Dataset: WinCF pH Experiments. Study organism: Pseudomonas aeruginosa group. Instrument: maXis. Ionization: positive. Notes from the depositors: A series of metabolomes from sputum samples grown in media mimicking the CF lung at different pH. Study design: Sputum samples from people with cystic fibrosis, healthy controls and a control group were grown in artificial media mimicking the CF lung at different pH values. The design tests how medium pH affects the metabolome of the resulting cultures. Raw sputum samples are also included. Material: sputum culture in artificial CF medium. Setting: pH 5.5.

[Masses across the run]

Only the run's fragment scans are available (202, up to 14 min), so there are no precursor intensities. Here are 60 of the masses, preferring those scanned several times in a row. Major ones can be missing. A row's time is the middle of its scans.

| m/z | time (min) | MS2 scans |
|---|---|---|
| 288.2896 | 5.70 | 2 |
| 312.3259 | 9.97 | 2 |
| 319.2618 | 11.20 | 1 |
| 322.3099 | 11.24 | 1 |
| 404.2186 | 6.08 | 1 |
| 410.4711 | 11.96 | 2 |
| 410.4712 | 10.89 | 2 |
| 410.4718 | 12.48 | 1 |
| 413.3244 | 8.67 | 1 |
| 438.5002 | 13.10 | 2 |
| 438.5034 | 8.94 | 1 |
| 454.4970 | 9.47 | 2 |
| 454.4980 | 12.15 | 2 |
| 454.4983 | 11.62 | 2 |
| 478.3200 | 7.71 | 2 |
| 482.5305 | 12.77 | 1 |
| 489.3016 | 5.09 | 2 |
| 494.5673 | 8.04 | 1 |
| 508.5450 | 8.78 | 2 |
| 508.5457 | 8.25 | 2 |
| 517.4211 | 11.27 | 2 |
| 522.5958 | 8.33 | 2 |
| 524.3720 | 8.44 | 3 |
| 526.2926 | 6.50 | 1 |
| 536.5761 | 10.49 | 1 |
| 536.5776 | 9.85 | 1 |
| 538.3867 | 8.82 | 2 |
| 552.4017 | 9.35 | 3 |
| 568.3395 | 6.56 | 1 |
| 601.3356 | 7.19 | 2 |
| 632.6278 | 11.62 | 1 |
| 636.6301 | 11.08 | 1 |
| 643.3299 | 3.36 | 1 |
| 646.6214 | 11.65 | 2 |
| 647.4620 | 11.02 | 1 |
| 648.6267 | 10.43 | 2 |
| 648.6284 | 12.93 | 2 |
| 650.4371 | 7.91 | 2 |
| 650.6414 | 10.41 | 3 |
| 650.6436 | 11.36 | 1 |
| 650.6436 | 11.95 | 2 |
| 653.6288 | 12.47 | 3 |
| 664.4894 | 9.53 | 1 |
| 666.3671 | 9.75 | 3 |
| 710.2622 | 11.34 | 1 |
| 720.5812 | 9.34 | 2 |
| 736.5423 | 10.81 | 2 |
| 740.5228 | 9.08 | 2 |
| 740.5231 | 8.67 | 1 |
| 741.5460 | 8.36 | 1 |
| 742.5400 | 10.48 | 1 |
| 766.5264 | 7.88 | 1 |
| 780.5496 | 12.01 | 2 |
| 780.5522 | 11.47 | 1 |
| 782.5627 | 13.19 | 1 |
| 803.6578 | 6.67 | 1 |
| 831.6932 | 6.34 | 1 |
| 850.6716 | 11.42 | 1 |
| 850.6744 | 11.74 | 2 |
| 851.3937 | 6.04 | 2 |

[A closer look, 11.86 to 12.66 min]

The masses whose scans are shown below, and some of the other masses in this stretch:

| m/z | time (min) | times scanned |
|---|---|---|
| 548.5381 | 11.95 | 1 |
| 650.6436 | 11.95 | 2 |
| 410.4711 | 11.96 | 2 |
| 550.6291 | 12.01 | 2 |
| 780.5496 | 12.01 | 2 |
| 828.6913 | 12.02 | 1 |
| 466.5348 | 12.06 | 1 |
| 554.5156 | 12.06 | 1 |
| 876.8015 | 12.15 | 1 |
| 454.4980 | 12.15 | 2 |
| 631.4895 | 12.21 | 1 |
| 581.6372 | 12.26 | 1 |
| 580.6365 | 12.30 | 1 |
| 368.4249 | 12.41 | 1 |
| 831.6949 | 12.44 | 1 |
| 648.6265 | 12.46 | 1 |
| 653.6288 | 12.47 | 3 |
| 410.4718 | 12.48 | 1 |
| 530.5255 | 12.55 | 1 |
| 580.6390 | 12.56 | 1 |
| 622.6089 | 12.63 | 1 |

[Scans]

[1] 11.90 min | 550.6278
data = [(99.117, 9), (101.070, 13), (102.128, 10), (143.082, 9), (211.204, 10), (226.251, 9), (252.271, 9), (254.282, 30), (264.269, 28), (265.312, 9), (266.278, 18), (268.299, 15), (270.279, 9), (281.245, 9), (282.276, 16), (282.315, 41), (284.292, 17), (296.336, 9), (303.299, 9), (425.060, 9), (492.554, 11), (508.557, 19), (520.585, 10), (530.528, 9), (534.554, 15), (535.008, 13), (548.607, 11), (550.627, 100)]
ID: Best ion formula, uncertain: C38H80N+.

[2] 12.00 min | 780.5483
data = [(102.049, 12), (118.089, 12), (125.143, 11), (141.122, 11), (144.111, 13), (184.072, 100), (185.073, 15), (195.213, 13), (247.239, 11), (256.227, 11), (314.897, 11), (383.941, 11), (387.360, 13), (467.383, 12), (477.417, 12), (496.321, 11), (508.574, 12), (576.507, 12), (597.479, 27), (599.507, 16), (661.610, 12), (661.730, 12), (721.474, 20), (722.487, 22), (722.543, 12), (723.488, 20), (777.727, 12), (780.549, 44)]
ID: Best ion formula, uncertain: C44H79NO8P+. This scan alone may not settle the call. (p = 0.59).
Peak formulas, by exact mass: 256.227 C15H30NO2+; 387.360 C27H47O+; 467.383 C25H56O5P+; 496.321 C27H47NO5P+; 576.507 C37H68O4+•; 722.487 C41H71O8P+•; 722.543 C42H77NO6P+ (C2H2O2 lost); 780.549 precursor

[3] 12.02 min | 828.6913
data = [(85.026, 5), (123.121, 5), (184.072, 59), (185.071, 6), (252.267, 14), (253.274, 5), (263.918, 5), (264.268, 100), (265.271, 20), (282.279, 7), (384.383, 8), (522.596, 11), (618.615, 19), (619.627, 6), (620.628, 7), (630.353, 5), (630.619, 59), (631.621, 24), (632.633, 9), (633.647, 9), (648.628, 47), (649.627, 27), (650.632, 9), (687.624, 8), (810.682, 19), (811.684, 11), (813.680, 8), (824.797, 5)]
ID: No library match. No formula scored well. Precursor loses H2O to 810.682, C6H12O6 to 648.628.

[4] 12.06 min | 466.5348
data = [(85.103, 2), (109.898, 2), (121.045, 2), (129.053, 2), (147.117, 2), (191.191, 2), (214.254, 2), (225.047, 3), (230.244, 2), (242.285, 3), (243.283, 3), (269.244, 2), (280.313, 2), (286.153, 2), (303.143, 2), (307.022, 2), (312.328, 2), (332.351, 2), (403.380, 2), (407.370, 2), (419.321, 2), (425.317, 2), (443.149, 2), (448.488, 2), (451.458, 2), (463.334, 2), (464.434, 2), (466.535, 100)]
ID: Best ion formula, uncertain: C32H68N+.

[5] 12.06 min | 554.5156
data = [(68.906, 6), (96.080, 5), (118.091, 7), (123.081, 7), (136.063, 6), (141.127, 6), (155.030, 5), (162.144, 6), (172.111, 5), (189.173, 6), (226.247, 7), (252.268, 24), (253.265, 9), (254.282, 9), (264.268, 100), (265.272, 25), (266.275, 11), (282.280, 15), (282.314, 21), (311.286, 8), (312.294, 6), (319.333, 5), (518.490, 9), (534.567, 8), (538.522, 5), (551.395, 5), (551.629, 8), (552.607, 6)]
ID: Likely the lipid Cer 34:1;O3 (C34H67NO4, [M+H]+). (p = 0.75).
Peak formulas, by exact mass: 96.080 C6H10N+; 123.081 C8H11O+; 141.127 C9H17O+; 172.111 C12H14N+; 252.268 C17H34N+; 254.282 C17H36N+; 264.268 C18H34N+; 282.280 C18H36NO+; 282.314 C19H40N+; 518.490 C34H64NO2+ (2 H2O lost)

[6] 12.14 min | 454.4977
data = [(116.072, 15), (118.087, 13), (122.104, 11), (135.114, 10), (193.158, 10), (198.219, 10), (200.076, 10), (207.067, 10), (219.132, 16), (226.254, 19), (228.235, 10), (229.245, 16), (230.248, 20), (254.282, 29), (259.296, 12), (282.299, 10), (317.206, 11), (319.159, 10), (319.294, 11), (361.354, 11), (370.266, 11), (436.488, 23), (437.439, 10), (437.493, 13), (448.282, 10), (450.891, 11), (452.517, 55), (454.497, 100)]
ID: Best ion formula, uncertain: C30H64NO+.

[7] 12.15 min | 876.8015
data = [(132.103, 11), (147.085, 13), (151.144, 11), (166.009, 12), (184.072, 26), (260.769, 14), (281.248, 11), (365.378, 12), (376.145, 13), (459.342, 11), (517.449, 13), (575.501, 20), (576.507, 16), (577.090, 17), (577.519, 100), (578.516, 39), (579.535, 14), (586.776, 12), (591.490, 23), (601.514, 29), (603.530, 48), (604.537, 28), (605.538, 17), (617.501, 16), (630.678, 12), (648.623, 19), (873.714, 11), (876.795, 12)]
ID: The ion is C55H106NO6+.

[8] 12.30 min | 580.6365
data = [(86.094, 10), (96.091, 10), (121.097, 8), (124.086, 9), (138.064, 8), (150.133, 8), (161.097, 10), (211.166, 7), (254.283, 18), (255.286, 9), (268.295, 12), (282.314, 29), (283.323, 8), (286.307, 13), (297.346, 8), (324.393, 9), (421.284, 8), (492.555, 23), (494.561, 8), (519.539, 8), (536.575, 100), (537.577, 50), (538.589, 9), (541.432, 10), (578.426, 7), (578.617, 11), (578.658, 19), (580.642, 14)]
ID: Best ion formula, uncertain: C39H82NO+. This scan alone may not settle the call. (p = 0.77).
Peak formulas, by exact mass: 254.283 C17H36N+; 282.314 C19H40N+; 536.575 C36H74NO+ (C3H8 lost); 538.589 C36H76NO+ (C3H6 lost); 580.642 precursor

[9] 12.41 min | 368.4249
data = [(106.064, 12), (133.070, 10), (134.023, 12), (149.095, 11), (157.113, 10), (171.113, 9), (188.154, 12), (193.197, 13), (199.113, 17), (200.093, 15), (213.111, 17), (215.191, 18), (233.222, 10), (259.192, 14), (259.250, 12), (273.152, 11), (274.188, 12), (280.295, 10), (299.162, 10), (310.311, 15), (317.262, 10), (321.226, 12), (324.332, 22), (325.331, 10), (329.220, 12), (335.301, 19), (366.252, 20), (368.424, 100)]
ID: Best ion formula, uncertain: C25H54N+. Much of the strong signal is not assigned to this ion.

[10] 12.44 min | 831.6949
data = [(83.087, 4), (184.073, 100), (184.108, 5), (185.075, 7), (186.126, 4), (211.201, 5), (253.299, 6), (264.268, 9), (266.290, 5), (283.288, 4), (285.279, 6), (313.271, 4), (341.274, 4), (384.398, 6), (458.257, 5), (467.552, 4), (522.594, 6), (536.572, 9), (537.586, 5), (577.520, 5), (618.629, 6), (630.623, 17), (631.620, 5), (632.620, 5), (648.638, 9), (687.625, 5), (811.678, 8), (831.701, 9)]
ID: Likely the lipid SM 42:1;O3 (C47H95N2O7P, [M+H]+). (p = 0.75).
Peak formulas, by exact mass: 184.108 C6H19NO3P+; 264.268 C18H34N+; 285.279 C18H37O2+; 522.594 C36H76N+; 577.520 C37H69O4+; 631.620 C46H79+; 831.701 precursor

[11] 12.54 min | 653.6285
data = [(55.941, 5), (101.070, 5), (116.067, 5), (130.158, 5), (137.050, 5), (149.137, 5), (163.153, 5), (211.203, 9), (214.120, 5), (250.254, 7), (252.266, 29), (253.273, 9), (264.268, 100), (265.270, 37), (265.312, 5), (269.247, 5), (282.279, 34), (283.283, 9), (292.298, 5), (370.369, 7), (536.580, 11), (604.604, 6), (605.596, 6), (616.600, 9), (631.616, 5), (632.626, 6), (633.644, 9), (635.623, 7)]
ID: A weak lead: Cer 41:1;O3, C41H81NO4, [M+H]+. The selected precursor is its M+1 isotope peak. (p = 0.60)

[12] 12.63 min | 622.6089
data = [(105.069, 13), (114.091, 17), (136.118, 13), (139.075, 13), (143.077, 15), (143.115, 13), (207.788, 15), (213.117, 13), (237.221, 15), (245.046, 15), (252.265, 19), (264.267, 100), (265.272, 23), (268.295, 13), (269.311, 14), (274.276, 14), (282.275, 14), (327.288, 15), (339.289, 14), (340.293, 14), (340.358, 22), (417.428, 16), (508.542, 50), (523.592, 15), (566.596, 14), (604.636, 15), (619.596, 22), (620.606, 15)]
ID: Best ion formula, uncertain: C40H80NO3+. This scan alone may not settle the call.

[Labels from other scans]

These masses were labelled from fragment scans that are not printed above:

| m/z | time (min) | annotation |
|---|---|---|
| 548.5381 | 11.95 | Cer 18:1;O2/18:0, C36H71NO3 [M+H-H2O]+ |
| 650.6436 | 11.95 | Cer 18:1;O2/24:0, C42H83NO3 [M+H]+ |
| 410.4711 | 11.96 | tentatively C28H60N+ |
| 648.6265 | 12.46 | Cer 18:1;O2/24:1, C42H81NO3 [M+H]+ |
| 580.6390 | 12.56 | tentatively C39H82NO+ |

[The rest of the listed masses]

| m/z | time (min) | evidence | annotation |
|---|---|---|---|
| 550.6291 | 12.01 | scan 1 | tentatively C38H80N+ |
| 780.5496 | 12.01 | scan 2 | tentatively C44H79NO8P+ |
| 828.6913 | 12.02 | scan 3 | unlabelled |
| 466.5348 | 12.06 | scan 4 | tentatively C32H68N+ |
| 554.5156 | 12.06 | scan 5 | likely Cer 34:1;O3, C34H67NO4 [M+H]+ |
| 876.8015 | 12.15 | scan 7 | probably C55H106NO6+ |
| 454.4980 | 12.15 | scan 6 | tentatively C30H64NO+ |
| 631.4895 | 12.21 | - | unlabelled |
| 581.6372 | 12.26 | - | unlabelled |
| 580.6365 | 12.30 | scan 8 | tentatively C39H82NO+ |
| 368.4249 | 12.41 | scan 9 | tentatively C25H54N+ (the spectrum may be mixed) |
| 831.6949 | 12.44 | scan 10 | likely SM 42:1;O3, C47H95N2O7P [M+H]+ |
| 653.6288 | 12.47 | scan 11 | perhaps an isotope peak of C41H82NO4+ |
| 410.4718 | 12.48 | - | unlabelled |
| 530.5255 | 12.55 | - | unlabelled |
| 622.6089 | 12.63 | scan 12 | tentatively C40H80NO3+ |